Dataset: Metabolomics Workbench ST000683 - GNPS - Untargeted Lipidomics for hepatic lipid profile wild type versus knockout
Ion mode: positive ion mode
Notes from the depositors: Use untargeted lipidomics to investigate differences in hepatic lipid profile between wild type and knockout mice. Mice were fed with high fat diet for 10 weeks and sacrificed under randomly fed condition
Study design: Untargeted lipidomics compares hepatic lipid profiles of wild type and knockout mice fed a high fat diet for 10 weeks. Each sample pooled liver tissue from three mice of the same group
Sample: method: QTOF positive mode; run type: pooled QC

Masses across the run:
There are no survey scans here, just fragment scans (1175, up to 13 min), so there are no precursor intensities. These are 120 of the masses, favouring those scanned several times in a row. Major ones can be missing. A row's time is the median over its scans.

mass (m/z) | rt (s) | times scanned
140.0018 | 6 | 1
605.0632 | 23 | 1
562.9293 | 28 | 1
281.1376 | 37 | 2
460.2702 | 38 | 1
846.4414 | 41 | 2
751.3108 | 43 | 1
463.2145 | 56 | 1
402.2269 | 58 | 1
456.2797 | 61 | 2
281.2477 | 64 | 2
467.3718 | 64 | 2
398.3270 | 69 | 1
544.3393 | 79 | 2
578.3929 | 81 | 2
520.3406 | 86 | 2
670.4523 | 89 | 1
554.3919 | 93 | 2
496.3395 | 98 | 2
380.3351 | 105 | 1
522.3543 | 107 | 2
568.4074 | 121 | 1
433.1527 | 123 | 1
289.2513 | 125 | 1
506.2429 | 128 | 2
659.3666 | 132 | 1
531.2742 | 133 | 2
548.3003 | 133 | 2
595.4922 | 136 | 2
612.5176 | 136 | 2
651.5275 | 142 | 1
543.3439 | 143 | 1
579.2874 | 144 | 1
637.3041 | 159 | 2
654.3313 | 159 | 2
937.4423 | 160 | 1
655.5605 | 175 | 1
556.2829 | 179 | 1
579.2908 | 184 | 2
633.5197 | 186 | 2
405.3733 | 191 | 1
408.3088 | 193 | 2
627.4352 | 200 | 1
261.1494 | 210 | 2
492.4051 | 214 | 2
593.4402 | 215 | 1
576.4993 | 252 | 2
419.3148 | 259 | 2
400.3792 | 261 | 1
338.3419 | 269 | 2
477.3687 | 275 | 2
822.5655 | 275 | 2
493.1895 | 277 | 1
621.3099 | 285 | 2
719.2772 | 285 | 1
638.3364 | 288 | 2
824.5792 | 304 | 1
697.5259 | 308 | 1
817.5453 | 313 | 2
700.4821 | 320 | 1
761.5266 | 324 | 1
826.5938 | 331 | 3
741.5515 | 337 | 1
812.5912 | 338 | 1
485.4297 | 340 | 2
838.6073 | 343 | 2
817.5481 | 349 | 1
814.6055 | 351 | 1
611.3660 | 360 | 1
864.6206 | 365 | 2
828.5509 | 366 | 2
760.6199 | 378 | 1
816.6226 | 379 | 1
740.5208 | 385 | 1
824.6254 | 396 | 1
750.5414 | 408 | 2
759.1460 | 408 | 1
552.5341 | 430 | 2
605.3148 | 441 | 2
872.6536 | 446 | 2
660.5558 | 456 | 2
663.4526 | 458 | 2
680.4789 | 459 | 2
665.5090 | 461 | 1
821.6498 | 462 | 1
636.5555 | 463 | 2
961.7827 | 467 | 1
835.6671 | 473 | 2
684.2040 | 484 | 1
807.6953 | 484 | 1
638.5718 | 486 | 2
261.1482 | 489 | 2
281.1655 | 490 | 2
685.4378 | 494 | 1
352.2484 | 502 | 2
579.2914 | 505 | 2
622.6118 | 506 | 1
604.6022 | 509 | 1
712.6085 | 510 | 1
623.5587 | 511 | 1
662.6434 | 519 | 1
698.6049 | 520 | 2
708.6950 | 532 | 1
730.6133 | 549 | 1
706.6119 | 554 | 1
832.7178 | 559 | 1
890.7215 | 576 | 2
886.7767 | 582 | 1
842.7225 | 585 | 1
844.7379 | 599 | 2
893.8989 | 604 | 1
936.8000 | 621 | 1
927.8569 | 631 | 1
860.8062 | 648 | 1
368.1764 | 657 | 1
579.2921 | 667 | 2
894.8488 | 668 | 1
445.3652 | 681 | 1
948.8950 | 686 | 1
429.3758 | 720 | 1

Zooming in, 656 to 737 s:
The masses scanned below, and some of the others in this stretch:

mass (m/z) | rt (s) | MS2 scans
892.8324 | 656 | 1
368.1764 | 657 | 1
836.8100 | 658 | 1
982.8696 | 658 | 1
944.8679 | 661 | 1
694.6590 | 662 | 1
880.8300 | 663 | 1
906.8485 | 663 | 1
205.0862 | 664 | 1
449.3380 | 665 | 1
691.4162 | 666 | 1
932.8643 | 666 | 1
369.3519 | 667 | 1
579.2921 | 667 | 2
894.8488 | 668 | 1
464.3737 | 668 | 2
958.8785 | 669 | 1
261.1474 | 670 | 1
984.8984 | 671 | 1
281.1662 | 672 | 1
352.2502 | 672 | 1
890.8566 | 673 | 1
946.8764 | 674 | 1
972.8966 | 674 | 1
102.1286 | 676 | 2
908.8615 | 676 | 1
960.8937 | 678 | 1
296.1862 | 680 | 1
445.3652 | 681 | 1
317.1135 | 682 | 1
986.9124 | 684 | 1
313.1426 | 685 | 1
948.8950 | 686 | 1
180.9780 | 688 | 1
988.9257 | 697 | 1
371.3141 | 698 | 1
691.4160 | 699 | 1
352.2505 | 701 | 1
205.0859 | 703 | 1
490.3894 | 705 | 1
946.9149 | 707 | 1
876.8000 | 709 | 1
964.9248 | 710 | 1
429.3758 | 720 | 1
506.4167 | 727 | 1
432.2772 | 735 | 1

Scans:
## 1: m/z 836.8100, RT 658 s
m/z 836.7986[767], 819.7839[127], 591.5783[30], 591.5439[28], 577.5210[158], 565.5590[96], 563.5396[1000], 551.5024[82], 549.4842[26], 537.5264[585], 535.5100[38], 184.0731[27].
Ion formula probably C53H106NO5+.
Annotated peaks:
537.5264 C35H69O3+
551.5024 C35H67O4+
563.5396 C37H71O3+
819.7839 C53H103O5+
836.7986 precursor

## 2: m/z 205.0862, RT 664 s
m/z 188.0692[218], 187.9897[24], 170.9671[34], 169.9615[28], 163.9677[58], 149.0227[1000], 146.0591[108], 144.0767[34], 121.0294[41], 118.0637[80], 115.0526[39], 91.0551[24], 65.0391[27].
[M+H-H2O]+ of C12H14O4; best candidate, uncertain: Monobutyl phthalate, CCCCOC(=O)c1ccccc1C(=O)O. A better scan would help confirm this.
Annotated peaks:
121.0294 C7H5O2+
149.0227 C8H5O3+
Ranked candidates for C12H14O4 [M+H-H2O]+:
0.59 Monobutyl phthalate, CCCCOC(=O)c1ccccc1C(=O)O
0.41 something else

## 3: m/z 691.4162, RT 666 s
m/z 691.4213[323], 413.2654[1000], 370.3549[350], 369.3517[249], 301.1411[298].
Ion formula probably C40H60NaO8+.
Annotated peaks:
301.1411 C16H22NaO4+
369.3517 C27H45+
413.2654 C24H38NaO4+
691.4213 precursor

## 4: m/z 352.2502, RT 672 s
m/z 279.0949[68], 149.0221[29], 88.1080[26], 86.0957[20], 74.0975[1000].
Ion formula probably C20H34NO4+. A better scan would help confirm this.

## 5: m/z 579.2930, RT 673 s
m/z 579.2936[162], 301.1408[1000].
Ion formula probably C32H44NaO8+. A better scan would help confirm this.
Annotated peaks:
301.1408 C16H22NaO4+
579.2936 precursor

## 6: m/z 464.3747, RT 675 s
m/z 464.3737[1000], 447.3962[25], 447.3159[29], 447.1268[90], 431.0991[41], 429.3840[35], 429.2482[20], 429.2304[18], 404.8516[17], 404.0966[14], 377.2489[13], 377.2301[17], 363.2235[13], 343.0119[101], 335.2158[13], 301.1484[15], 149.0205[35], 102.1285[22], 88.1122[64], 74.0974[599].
Ion formula probably C28H50NO4+. A better scan would help confirm this.
Annotated peaks:
74.0974 C4H12N+
88.1122 C5H14N+
464.3737 precursor

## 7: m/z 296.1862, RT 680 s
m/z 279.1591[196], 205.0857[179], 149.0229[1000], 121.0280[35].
[M+NH4]+ of C16H22O4; probably Dibutyl phthalate, CCCCOC(=O)c1ccccc1C(=O)OCCCC or a near isomer. Likely class: Benzene and substituted derivatives.
Annotated peaks:
149.0229 C8H5O3+
279.1591 C16H23O4+
Ranked candidates for C16H22O4 [M+NH4]+:
0.45 Dibutyl phthalate, CCCCOC(=O)c1ccccc1C(=O)OCCCC
0.03 Diisobutyl phthalate, CC(C)COC(=O)c1ccccc1C(=O)OCC(C)C
0.52 something else

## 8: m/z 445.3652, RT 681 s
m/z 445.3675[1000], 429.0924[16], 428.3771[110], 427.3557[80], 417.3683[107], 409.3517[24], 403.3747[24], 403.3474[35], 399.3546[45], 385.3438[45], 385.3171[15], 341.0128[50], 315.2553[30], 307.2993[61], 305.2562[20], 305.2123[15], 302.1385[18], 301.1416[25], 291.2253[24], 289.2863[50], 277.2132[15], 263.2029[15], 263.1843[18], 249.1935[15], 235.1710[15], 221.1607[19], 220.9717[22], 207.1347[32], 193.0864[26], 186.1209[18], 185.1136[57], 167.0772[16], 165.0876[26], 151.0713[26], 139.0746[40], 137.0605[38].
Composition C29H49O3+; not identified further. A better scan would help confirm this.

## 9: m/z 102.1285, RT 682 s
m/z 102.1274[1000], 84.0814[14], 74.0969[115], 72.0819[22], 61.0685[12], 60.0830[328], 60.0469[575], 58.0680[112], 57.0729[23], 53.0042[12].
Ion formula probably C6H16N+.

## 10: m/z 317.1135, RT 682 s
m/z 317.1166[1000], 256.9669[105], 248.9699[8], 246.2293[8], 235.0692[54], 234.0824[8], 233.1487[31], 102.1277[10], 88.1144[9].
Elutes with scan 7, and the two masses fit one molecule, C16H22O4, as [M+NH4]+ there and [M+K]+ here. The ion is then C16H22KO4+.

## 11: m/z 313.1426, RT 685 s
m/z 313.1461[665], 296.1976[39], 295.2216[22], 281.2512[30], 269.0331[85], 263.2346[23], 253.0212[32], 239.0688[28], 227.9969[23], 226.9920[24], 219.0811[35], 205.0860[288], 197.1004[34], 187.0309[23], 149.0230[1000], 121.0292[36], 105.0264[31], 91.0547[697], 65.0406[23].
Candidate ion formulas, none certain: C19H21O4+, score 0.87. The first would be C19H20O4 as [M+H]+. Assuming C19H21O4+: peaks explained: 205.0860 C12H13O3+, 149.0230 C8H5O3+, 91.0547 C7H7+.

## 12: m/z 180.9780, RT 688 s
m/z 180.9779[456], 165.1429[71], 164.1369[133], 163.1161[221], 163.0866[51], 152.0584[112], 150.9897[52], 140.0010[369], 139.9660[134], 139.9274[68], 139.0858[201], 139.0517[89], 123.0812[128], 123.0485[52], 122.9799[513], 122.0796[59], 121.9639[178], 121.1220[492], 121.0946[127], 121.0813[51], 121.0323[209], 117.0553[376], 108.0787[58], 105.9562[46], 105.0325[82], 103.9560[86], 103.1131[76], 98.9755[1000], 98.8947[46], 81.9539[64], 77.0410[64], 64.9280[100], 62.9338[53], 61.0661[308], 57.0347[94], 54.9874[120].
Likely inorganic or metal-containing ion.

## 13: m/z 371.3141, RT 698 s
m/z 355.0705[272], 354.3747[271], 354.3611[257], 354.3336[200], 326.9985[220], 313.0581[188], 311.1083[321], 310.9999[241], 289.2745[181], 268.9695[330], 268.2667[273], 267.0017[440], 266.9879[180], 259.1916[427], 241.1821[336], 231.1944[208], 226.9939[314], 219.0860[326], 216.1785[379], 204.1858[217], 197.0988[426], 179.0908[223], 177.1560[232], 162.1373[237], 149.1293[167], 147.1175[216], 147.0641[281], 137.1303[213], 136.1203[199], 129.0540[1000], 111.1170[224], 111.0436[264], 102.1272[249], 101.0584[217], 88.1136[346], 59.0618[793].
Small ions: 147.1175 C11H15+, 111.1170 C8H15+, 102.1272 C6H16N+.

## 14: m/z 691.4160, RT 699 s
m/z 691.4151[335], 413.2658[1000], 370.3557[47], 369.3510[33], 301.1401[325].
Ion formula probably C40H60NaO8+.
Annotated peaks:
301.1401 C16H22NaO4+
691.4151 precursor

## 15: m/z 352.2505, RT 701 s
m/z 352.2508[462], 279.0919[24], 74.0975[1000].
Composition C20H34NO4+; not identified further. A better scan would help confirm this.

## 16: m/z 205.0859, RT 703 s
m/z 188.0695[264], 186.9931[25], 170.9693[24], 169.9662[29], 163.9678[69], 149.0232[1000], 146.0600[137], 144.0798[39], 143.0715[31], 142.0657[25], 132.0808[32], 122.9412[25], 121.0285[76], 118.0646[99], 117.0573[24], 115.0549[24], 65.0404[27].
Composition C12H13O3+; not identified further. Likely class: Benzene and substituted derivatives.
Annotated peaks:
121.0285 C7H5O2+
149.0232 C8H5O3+
Ranked candidates for C12H14O4 [M+H-H2O]+:
0.23 Monobutyl phthalate, CCCCOC(=O)c1ccccc1C(=O)O
0.77 something else

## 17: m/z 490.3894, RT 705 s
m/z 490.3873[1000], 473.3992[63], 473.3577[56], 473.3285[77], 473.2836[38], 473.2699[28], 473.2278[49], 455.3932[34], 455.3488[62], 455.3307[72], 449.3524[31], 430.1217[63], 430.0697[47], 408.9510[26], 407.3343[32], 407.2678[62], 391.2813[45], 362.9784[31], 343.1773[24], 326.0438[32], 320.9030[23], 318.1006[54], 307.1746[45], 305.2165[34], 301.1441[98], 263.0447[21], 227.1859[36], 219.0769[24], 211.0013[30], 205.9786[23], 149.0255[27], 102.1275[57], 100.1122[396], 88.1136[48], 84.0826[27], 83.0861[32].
Ion formula probably C30H52NO4+.

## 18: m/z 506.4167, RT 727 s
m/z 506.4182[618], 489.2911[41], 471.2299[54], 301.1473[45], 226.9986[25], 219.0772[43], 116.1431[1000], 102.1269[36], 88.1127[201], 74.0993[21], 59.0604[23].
Small ions: 116.1431 C7H18N+, 88.1127 C5H14N+.

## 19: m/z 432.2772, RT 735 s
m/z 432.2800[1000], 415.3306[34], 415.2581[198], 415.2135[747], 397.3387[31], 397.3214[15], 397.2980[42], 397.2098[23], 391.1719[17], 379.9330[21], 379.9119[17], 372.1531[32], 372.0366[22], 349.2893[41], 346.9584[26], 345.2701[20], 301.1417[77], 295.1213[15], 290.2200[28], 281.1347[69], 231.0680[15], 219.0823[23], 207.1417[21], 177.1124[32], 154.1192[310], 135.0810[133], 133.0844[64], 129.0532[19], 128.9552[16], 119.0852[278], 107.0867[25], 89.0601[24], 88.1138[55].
Ion formula probably C18H42NO10+. This spectrum alone may not be enough to confirm it.

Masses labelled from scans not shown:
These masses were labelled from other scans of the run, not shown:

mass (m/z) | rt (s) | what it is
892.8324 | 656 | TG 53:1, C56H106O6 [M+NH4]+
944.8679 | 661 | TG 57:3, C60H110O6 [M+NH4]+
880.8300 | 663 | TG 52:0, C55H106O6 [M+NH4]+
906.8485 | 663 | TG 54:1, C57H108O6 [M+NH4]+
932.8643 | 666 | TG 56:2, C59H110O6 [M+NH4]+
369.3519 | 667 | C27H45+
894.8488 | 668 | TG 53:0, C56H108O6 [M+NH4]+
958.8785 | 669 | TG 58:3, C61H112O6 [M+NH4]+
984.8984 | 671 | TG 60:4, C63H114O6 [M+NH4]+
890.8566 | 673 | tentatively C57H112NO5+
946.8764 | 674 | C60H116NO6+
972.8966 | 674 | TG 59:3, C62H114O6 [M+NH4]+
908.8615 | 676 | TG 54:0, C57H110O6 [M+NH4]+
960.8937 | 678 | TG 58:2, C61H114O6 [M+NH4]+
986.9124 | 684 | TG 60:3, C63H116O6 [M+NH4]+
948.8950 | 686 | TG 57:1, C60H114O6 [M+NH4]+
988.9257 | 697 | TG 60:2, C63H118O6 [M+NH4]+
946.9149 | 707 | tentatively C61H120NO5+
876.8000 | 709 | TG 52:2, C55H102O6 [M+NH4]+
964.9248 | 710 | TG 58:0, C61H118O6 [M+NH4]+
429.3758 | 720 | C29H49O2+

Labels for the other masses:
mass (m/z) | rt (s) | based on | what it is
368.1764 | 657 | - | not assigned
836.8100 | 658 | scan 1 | tentatively C53H106NO5+
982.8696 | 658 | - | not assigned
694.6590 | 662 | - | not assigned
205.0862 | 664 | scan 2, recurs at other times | tentatively Monobutyl phthalate, C12H14O4 [M+H-H2O]+, usually a lab contaminant (perhaps background, or a peak's tail)
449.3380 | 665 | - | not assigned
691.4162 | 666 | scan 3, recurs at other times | tentatively C40H60NaO8+ (perhaps background, or a peak's tail)
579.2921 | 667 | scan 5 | tentatively C32H44NaO8+
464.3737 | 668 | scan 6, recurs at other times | tentatively C28H50NO4+ (perhaps background, or a peak's tail)
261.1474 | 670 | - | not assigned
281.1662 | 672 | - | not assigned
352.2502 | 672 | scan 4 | tentatively C20H34NO4+
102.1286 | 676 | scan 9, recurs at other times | tentatively C6H16N+ (perhaps background, or a peak's tail)
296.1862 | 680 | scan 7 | likely Dibutyl phthalate or an isomer, C16H22O4 [M+NH4]+, usually a lab contaminant
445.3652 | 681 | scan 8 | probably C29H49O3+
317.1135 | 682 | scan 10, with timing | probably [M+K]+ of the molecule that gives 296.1862 (likely Dibutyl phthalate or an isomer), usually a lab contaminant
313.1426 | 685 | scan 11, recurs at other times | not assigned (perhaps background, or a peak's tail)
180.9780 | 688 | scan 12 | probably an inorganic or metal-containing ion
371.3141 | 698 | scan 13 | not assigned
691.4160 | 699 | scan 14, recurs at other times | tentatively C40H60NaO8+ (perhaps background, or a peak's tail)
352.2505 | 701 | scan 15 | probably C20H34NO4+
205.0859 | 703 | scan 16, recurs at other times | C12H13O3+ (perhaps background, or a peak's tail)
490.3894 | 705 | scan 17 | tentatively C30H52NO4+
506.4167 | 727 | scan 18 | not assigned
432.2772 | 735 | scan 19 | tentatively C18H42NO10+

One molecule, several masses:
- At 680 s, 2 masses probably come from one molecule, likely Dibutyl phthalate or an isomer (C16H22O4), usually a lab contaminant: 296.1862 [M+NH4]+ and 317.1135 [M+K]+.